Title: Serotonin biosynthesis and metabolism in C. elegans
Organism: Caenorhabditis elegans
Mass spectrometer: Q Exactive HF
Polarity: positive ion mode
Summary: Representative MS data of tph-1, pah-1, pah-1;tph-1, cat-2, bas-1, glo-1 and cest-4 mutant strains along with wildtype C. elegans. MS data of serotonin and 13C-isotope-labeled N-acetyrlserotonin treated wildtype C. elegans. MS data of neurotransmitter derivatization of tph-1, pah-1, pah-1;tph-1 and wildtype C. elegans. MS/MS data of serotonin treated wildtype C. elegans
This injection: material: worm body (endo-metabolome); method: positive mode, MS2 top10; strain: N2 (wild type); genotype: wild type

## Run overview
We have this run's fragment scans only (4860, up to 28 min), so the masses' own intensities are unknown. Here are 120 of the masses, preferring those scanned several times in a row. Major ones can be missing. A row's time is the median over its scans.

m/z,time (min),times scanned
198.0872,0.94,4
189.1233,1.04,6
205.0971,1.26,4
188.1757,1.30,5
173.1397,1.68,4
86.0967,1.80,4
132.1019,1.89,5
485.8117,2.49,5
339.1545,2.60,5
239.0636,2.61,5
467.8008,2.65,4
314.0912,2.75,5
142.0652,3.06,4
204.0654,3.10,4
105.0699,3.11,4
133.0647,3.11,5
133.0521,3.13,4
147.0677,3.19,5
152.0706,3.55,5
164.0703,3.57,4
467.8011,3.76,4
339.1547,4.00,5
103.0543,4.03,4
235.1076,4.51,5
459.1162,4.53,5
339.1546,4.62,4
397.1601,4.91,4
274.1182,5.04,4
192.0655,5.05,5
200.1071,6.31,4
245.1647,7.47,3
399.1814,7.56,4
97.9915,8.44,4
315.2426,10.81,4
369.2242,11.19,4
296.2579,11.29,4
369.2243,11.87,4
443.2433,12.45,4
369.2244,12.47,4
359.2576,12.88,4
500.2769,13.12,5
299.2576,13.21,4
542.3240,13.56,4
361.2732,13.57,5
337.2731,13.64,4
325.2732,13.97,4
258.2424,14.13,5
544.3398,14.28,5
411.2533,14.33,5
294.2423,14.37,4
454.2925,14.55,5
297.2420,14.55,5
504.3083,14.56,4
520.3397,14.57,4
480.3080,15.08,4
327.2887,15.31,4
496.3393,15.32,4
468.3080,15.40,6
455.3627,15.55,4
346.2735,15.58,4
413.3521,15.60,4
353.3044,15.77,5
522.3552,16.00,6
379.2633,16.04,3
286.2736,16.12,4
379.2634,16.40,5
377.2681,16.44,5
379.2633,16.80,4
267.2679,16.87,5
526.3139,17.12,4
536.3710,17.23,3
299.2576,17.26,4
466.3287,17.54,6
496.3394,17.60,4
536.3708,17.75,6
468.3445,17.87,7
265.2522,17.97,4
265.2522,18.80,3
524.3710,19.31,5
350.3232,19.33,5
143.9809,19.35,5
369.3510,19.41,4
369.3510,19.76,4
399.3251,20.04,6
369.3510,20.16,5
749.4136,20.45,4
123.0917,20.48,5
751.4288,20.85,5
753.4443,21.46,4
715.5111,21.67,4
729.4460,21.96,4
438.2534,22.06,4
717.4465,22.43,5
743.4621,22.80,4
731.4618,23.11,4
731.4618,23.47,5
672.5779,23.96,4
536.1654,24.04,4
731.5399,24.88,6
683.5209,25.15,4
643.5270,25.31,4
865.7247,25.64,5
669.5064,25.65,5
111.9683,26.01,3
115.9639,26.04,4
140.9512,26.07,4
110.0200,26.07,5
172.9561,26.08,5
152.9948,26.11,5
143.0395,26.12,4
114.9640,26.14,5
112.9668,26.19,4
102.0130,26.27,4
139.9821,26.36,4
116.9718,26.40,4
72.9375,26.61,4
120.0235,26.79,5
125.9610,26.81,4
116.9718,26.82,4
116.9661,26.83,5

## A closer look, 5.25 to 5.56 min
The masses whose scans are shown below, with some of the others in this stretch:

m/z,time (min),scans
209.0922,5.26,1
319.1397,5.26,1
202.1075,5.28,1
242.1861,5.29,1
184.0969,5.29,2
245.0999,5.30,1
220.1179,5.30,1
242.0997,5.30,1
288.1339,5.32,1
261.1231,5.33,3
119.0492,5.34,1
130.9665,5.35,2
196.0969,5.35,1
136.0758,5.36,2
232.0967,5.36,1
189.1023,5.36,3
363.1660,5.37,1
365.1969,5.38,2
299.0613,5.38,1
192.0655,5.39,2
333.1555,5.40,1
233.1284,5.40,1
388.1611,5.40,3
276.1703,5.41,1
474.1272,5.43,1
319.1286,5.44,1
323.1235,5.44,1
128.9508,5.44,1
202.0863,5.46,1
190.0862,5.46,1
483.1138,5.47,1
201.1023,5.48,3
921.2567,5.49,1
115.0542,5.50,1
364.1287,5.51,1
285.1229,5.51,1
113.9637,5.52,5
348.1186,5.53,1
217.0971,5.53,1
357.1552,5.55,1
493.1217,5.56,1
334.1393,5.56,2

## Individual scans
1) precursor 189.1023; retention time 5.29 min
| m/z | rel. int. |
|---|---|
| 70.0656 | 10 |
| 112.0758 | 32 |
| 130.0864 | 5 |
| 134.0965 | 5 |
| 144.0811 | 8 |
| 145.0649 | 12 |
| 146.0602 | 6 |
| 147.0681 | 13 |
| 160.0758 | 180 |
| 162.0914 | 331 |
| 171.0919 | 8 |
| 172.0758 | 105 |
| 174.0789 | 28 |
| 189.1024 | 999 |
Ion formula C11H13N2O+; adduct and structure open.
Assigned peaks: 189.1024 = precursor; 172.0758 = C11H10NO+; 162.0914 = C10H12NO+; 160.0758 = C10H10NO+; 112.0758 = C6H10NO+

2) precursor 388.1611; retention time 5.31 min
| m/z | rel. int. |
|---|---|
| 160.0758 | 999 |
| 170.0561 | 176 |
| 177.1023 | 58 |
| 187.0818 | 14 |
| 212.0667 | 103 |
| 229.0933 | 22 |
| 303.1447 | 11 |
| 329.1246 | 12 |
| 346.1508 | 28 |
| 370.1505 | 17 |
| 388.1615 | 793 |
Likely formula C18H21N5O5 ([M+H]+, ion C18H22N5O5+).
Assigned peaks: 388.1615 = precursor; 212.0667 = C8H10N3O4+; 177.1023 = C10H13N2O+; 170.0561 = C6H8N3O3+; 160.0758 = C10H10NO+

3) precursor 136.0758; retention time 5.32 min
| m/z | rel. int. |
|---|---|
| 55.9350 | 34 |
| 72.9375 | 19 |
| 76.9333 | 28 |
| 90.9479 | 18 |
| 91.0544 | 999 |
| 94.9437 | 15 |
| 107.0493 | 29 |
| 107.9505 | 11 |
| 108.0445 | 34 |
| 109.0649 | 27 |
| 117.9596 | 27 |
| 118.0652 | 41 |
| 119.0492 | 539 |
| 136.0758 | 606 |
Ion formula C8H10NO+; adduct and structure open. May be an in-source fragment.
Assigned peaks: 136.0758 = precursor; 119.0492 = C8H7O+; 118.0652 = C8H8N+; 91.0544 = C7H7+

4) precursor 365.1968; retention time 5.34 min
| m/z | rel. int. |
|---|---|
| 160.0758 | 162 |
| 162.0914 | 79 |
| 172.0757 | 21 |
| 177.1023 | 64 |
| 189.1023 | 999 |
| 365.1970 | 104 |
Likely formula C21H24N4O2 ([M+H]+, ion C21H25N4O2+). Class: Indoles and derivatives.
Assigned peaks: 365.1970 = precursor; 189.1023 = C11H13N2O+; 177.1023 = C10H13N2O+; 162.0914 = C10H12NO+; 160.0758 = C10H10NO+

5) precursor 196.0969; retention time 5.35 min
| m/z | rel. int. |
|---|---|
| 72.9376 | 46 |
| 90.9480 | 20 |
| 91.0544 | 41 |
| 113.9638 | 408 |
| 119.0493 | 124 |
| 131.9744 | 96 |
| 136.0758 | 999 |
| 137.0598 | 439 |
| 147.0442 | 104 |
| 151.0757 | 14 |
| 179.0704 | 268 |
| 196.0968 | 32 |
[M+H]+ of C10H13NO3; best candidate, uncertain: Tyrosine methyl ester, COC(=O)C(N)Cc1ccc(O)cc1.
Assigned peaks: 196.0968 = precursor; 179.0704 = C10H11O3+; 147.0442 = C9H7O2+; 137.0598 = C8H9O2+; 136.0758 = C8H10NO+; 119.0493 = C8H7O+; 91.0544 = C7H7+
Ranked candidates for C10H13NO3 [M+H]+: 0.56 Tyrosine methyl ester, COC(=O)C(N)Cc1ccc(O)cc1; 0.03 methyl 2-amino-3-(2-hydroxyphenyl)propanoate, COC(=O)C(N)Cc1ccccc1O; 0.41 something else

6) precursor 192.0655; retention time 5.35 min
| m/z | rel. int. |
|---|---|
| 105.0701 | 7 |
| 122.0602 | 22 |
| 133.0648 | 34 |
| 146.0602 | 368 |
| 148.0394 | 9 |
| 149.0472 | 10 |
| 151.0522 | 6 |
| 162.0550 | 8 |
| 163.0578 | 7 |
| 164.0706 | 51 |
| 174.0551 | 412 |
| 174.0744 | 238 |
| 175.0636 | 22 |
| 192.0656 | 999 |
Ion formula C10H10NO3+; adduct and structure open.
Assigned peaks: 192.0656 = precursor; 174.0551 = C10H8NO2+; 164.0706 = C9H10NO2+; 146.0602 = C9H8NO+; 133.0648 = C9H9O+; 122.0602 = C7H8NO+

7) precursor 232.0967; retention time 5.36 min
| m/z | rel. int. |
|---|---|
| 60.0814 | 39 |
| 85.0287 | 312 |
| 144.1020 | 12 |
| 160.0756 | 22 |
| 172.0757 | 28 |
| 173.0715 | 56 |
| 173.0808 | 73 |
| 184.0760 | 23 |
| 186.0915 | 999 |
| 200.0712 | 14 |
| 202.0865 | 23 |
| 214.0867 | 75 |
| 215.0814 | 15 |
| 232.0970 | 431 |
Ion formula C13H14NO3+; adduct and structure open.
Assigned peaks: 232.0970 = precursor; 214.0867 = C13H12NO2+; 186.0915 = C12H12NO+; 85.0287 = C4H5O2+

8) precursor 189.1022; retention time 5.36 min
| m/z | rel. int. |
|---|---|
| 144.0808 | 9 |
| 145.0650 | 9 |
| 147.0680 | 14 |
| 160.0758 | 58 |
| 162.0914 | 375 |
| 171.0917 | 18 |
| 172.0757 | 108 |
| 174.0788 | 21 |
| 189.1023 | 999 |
Ion formula C11H13N2O+; adduct and structure open.
Assigned peaks: 189.1023 = precursor; 172.0757 = C11H10NO+; 171.0917 = C11H11N2+; 162.0914 = C10H12NO+; 160.0758 = C10H10NO+

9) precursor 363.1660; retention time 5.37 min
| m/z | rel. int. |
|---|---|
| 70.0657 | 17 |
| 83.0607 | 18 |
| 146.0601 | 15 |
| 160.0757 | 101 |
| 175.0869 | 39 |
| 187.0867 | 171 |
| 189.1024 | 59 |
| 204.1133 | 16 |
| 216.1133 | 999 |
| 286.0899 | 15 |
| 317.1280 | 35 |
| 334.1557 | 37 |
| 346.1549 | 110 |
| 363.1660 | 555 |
Ranked ion formulas (unconfirmed): C17H23N4O5+, score 0.43. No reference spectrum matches.

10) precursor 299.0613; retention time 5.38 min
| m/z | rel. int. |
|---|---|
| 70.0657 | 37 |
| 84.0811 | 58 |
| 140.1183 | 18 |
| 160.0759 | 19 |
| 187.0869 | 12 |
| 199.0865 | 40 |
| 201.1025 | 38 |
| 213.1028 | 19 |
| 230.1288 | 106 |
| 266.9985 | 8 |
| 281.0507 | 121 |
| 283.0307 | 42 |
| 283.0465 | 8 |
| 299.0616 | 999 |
Losses from the precursor: H2O to 281.0507. Fragments with one fitting formula: 84.0811 C5H10N+, 70.0657 C4H8N+. Possible markers: 84.0811 (lysine or pipecolate immonium), 70.0657 (proline immonium). No confident formula. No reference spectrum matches.

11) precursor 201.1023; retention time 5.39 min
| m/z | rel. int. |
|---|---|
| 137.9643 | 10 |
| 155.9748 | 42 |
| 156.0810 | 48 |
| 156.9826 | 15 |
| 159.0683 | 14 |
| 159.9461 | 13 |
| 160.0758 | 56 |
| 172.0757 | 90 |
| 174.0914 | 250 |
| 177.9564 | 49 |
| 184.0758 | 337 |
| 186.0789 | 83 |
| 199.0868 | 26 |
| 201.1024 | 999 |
Precursor ion composition C12H13N2O+; no structure assigned.
Assigned peaks: 201.1024 = precursor; 184.0758 = C12H10NO+; 174.0914 = C11H12NO+; 172.0757 = C11H10NO+; 160.0758 = C10H10NO+; 156.0810 = C11H10N+

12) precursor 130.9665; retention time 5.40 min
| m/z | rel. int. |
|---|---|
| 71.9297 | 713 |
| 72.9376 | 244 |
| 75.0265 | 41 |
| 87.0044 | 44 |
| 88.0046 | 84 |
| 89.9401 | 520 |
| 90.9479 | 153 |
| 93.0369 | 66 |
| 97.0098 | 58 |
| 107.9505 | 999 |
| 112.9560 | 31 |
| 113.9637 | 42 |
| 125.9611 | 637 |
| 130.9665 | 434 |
Likely inorganic or metal-containing ion.

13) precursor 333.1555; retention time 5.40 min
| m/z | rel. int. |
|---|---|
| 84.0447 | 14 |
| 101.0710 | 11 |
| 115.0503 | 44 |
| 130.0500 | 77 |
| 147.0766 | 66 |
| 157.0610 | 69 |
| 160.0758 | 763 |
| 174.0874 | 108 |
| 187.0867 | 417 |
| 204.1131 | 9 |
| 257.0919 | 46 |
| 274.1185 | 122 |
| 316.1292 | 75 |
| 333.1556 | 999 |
Likely formula C16H20N4O4 ([M+H]+, ion C16H21N4O4+).
Assigned peaks: 333.1556 = precursor; 316.1292 = C16H18N3O4+; 274.1185 = C14H16N3O3+; 257.0919 = C14H13N2O3+; 187.0867 = C11H11N2O+; 174.0874 = C6H12N3O3+; 160.0758 = C10H10NO+; 157.0610 = C6H9N2O3+; 147.0766 = C5H11N2O3+; 130.0500 = C5H8NO3+; 115.0503 = C4H7N2O2+

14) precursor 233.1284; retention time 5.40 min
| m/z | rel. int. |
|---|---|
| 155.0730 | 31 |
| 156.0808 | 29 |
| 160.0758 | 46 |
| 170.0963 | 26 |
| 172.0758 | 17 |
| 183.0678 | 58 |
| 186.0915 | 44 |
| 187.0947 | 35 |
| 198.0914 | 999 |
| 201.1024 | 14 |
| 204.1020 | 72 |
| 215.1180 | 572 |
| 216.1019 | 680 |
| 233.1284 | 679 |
Likely formula C13H16N2O2 ([M+H]+, ion C13H17N2O2+).
Assigned peaks: 233.1284 = precursor; 216.1019 = C13H14NO2+; 215.1180 = C13H15N2O+; 204.1020 = C12H14NO2+; 198.0914 = C13H12NO+; 186.0915 = C12H12NO+; 160.0758 = C10H10NO+

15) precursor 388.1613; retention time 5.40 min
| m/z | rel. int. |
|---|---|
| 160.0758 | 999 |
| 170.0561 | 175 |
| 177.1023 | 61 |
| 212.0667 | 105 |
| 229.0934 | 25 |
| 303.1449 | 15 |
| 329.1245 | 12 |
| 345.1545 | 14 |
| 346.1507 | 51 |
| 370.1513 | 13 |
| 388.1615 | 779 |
Likely formula C18H21N5O5 ([M+H]+, ion C18H22N5O5+).
Assigned peaks: 388.1615 = precursor; 346.1507 = C16H20N5O4+; 212.0667 = C8H10N3O4+; 177.1023 = C10H13N2O+; 170.0561 = C6H8N3O3+; 160.0758 = C10H10NO+

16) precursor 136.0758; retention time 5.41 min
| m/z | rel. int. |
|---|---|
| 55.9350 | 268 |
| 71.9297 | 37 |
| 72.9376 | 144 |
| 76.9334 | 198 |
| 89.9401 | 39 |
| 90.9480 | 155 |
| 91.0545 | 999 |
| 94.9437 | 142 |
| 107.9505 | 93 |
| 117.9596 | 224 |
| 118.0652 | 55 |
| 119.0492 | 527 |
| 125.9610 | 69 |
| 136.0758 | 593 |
Ion formula C8H10NO+; adduct and structure open. May be an in-source fragment.
Assigned peaks: 136.0758 = precursor; 119.0492 = C8H7O+; 118.0652 = C8H8N+; 91.0545 = C7H7+

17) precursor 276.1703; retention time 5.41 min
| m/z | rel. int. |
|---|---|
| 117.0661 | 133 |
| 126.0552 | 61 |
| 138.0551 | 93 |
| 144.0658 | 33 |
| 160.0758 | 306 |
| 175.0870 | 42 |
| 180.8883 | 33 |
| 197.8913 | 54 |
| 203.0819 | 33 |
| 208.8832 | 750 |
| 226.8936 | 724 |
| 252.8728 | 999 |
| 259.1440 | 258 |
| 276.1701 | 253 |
Tentative composition C15H22N3O2+. This spectrum alone may not be enough to confirm it. Much of the strong signal is not assigned to this ion.

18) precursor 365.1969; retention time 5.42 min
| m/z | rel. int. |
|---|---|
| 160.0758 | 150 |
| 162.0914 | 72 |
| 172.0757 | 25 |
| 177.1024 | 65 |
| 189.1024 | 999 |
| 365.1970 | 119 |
Likely formula C21H24N4O2 ([M+H]+, ion C21H25N4O2+).
Assigned peaks: 365.1970 = precursor; 189.1024 = C11H13N2O+; 177.1024 = C10H13N2O+; 162.0914 = C10H12NO+; 160.0758 = C10H10NO+

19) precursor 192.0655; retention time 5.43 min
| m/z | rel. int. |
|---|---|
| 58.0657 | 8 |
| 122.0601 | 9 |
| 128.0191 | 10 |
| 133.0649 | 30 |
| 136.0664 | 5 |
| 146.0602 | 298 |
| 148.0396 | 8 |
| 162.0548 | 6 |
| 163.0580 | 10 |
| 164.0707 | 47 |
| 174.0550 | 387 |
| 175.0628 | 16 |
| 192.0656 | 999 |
Ion formula C10H10NO3+; adduct and structure open.
Assigned peaks: 192.0656 = precursor; 174.0550 = C10H8NO2+; 164.0707 = C9H10NO2+; 146.0602 = C9H8NO+; 133.0649 = C9H9O+

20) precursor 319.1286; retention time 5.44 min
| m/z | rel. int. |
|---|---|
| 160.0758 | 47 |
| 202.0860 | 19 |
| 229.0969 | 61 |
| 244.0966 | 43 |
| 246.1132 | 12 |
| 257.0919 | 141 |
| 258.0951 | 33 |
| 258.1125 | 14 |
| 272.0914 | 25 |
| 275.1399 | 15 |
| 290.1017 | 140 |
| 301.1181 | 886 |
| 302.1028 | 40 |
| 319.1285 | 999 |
Tentative composition C16H19N2O5+.
Assigned peaks: 319.1285 = precursor; 302.1028 = C16H16NO5+; 301.1181 = C16H17N2O4+; 290.1017 = C15H16NO5+; 257.0919 = C14H13N2O3+; 244.0966 = C14H14NO3+; 229.0969 = C13H13N2O2+; 160.0758 = C10H10NO+
Ranked candidates for C16H18N2O5 [M+H]+: 0.09 OCc1cc2c([nH]c3ccccc32)c(C(O)C(O)C(O)CO)n1; 0.05 1-(1H-perimidin-2-yl)pentane-1,2,3,4,5-pentol, OCC(O)C(O)C(O)C(O)C1=Nc2cccc3cccc(c23)N1; 0.86 something else

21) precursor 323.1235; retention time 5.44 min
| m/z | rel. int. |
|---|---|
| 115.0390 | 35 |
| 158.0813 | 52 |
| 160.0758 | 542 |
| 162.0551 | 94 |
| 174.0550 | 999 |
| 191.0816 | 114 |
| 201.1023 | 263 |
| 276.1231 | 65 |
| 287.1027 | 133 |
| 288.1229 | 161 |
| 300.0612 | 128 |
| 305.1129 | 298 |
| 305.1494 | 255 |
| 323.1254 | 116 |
Likely formula C15H18N2O6 ([M+H]+, ion C15H19N2O6+).
Assigned peaks: 323.1254 = precursor; 305.1129 = C15H17N2O5+; 287.1027 = C15H15N2O4+; 201.1023 = C12H13N2O+; 191.0816 = C10H11N2O2+; 174.0550 = C10H8NO2+; 162.0551 = C9H8NO2+; 160.0758 = C10H10NO+; 158.0813 = C7H12NO3+

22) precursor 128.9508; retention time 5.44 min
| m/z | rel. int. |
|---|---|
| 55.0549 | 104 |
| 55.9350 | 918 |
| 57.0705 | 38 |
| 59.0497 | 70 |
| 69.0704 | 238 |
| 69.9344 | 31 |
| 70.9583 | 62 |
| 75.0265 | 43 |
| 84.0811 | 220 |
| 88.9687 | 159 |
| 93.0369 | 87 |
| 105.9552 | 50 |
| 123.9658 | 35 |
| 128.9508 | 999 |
Likely iron adduct ion: FeC2H3NO2+.

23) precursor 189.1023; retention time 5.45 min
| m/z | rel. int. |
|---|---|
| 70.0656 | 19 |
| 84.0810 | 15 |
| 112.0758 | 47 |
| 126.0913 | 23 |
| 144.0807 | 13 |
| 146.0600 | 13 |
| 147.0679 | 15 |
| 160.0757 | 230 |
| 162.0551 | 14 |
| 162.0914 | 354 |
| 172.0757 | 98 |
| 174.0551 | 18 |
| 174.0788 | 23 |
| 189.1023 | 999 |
Ion formula C11H13N2O+; adduct and structure open.
Assigned peaks: 189.1023 = precursor; 172.0757 = C11H10NO+; 162.0914 = C10H12NO+; 160.0757 = C10H10NO+; 112.0758 = C6H10NO+; 84.0810 = C5H10N+; 70.0656 = C4H8N+

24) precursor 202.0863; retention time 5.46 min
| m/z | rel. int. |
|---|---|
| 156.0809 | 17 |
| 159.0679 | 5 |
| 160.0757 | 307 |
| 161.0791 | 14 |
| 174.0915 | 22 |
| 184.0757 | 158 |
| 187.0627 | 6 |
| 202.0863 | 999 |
Formula only (level 4): C12H11NO2, [M+H]+.
Assigned peaks: 202.0863 = precursor; 184.0757 = C12H10NO+; 174.0915 = C11H12NO+; 160.0757 = C10H10NO+; 156.0809 = C11H10N+

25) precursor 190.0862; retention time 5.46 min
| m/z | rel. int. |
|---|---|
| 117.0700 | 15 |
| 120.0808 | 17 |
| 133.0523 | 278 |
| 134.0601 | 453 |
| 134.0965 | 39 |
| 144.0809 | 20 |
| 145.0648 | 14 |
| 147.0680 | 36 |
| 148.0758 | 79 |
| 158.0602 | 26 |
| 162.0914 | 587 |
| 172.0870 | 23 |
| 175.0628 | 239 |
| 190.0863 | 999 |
Tentative composition C11H12NO2+. This spectrum alone may not be enough to confirm it.
Assigned peaks: 190.0863 = precursor; 175.0628 = C10H9NO2+•; 162.0914 = C10H12NO+; 158.0602 = C10H8NO+; 148.0758 = C9H10NO+; 134.0965 = C9H12N+; 134.0601 = C8H8NO+; 133.0523 = C8H7NO+•

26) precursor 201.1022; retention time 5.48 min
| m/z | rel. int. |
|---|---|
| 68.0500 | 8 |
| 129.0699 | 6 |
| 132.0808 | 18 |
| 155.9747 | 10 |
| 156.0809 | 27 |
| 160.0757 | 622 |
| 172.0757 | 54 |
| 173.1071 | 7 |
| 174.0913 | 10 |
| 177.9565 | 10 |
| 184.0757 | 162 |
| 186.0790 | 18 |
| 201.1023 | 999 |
Ion formula C12H13N2O+; adduct and structure open.
Assigned peaks: 201.1023 = precursor; 184.0757 = C12H10NO+; 172.0757 = C11H10NO+; 160.0757 = C10H10NO+; 156.0809 = C11H10N+

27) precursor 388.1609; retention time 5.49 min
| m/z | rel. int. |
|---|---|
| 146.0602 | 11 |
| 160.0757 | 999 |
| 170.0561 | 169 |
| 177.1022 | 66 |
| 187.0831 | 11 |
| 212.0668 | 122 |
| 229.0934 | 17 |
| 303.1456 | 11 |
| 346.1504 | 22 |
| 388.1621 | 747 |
Likely formula C18H21N5O5 ([M+H]+, ion C18H22N5O5+).
Assigned peaks: 388.1621 = precursor; 212.0668 = C8H10N3O4+; 177.1022 = C10H13N2O+; 170.0561 = C6H8N3O3+; 160.0757 = C10H10NO+

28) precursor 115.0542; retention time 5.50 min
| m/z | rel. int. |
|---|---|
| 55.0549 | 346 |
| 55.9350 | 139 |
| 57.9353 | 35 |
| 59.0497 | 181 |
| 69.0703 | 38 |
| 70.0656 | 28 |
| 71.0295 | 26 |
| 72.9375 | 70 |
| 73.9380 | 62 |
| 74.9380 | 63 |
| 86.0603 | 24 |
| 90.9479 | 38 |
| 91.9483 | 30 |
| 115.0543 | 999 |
No confident formula. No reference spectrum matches.

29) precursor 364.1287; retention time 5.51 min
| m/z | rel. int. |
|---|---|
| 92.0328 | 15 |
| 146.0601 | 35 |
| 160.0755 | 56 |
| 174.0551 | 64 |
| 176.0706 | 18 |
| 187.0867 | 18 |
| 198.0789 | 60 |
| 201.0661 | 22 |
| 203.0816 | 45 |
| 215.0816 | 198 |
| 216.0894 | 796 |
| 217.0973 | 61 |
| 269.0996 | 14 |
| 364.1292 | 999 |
Tentative composition C20H18N3O4+.
Assigned peaks: 364.1292 = precursor; 217.0973 = C12H13N2O2+; 216.0894 = C12H12N2O2+•; 215.0816 = C12H11N2O2+; 203.0816 = C11H11N2O2+; 174.0551 = C10H8NO2+; 160.0755 = C10H10NO+; 146.0601 = C9H8NO+
Ranked candidates for C20H17N3O4 [M+H]+: 0.14 O=C1c2ccccc2C(=O)N1CCNCCN1C(=O)c2ccccc2C1=O; 0.86 something else

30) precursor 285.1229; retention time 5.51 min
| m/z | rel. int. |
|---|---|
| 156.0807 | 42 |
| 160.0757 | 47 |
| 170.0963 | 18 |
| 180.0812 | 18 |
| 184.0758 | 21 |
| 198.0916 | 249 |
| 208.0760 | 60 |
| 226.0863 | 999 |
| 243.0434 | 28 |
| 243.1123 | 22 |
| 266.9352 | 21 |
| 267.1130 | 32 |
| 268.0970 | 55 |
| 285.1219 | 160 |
Likely formula C16H16N2O3 ([M+H]+, ion C16H17N2O3+).
Assigned peaks: 285.1219 = precursor; 268.0970 = C16H14NO3+; 226.0863 = C14H12NO2+; 208.0760 = C14H10NO+; 198.0916 = C13H12NO+; 160.0757 = C10H10NO+; 156.0807 = C11H10N+
Ranked candidates for C16H16N2O3 [M+H]+: 0.11 CC1c2c([nH]c3ccccc23)C(=O)CC1C(=O)NCC=O; 0.05 CC(=O)NCCc1c(-c2ccco2)[nH]c2ccc(O)cc12 (in silico); 0.84 something else

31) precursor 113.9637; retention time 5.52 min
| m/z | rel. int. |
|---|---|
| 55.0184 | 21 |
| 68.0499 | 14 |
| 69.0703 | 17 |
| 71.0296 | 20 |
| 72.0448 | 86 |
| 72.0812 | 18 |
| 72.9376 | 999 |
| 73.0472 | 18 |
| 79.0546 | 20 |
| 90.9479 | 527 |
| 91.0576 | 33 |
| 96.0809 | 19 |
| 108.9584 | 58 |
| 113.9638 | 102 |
Likely iron adduct ion: FeC2H4NO+.

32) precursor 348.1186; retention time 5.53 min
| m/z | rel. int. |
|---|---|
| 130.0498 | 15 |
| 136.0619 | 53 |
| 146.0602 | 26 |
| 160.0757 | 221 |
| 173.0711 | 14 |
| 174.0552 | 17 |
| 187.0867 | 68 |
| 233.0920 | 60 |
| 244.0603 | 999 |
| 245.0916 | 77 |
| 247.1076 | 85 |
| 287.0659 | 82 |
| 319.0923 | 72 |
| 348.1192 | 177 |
C16H18N3O6+ fits the precursor's mass; [M+H]+ of C16H17N3O6. Structure not assigned.
Assigned peaks: 348.1192 = precursor; 319.0923 = C15H15N2O6+; 287.0659 = C14H11N2O5+; 247.1076 = C13H15N2O3+; 245.0916 = C13H13N2O3+; 244.0603 = C13H10NO4+; 233.0920 = C12H13N2O3+; 187.0867 = C11H11N2O+; 160.0757 = C10H10NO+

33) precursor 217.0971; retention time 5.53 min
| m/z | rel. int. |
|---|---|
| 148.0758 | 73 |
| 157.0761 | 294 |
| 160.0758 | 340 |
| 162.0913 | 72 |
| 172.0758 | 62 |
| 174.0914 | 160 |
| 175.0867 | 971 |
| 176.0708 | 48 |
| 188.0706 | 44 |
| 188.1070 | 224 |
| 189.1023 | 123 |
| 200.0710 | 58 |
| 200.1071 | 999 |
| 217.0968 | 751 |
Tentative composition C12H13N2O2+.
Assigned peaks: 217.0968 = precursor; 200.0710 = C12H10NO2+; 189.1023 = C11H13N2O+; 188.0706 = C11H10NO2+; 176.0708 = C10H10NO2+; 175.0867 = C10H11N2O+; 174.0914 = C11H12NO+; 172.0758 = C11H10NO+; 162.0913 = C10H12NO+; 160.0758 = C10H10NO+; 157.0761 = C10H9N2+; 148.0758 = C9H10NO+

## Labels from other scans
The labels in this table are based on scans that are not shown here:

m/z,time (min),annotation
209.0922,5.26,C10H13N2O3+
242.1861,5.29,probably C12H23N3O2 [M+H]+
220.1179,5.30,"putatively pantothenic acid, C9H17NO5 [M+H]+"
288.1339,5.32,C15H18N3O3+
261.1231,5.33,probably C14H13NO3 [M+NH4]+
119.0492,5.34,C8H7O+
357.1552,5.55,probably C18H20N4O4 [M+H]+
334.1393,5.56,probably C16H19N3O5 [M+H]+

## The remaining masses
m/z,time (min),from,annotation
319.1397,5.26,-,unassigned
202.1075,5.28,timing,probably [M+H-H2O]+ of the molecule that gives 220.1179 (putatively pantothenic acid)
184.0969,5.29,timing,probably [M+H-2H2O]+ of the molecule that gives 220.1179 (putatively pantothenic acid)
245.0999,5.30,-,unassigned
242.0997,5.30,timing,probably [M+Na]+ of the molecule that gives 220.1179 (putatively pantothenic acid)
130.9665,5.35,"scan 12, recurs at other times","probably an inorganic or metal-containing ion (perhaps background, or a peak's tail)"
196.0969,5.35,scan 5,"tentatively Tyrosine methyl ester, C10H13NO3 [M+H]+"
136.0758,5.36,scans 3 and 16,C8H10NO+
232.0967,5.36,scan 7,C13H14NO3+
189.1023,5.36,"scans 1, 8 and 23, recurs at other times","C11H13N2O+ (perhaps background, or a peak's tail)"
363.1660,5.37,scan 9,unassigned
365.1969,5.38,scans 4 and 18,probably C21H24N4O2 [M+H]+
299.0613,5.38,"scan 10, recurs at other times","unassigned (perhaps background, or a peak's tail)"
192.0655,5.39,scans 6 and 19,C10H10NO3+
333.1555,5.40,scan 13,probably C16H20N4O4 [M+H]+
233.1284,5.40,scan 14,probably C13H16N2O2 [M+H]+
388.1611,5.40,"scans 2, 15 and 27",probably C18H21N5O5 [M+H]+
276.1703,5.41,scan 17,tentatively C15H22N3O2+ (the spectrum may be mixed)
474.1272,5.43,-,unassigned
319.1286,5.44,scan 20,tentatively C16H19N2O5+
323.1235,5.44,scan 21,probably C15H18N2O6 [M+H]+
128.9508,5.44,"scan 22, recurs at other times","probably an iron adduct ion (perhaps background, or a peak's tail)"
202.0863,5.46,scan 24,probably C12H11NO2 [M+H]+
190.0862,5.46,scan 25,tentatively C11H12NO2+
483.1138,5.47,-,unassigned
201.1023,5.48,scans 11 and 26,C12H13N2O+
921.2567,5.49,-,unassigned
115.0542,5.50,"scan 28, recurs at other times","unassigned (perhaps background, or a peak's tail)"
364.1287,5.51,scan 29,tentatively C20H18N3O4+
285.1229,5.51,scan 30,probably C16H16N2O3 [M+H]+
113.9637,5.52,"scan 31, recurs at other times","probably an iron adduct ion (perhaps background, or a peak's tail)"
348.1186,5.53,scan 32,probably C16H17N3O6 [M+H]+
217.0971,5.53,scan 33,tentatively C12H13N2O2+
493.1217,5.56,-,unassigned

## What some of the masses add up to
- At 5.30 min, 4 masses probably come from one molecule, putatively pantothenic acid (C9H17NO5): 220.1179 [M+H]+, 242.0997 [M+Na]+, 202.1075 [M+H-H2O]+ and 184.0969 [M+H-2H2O]+.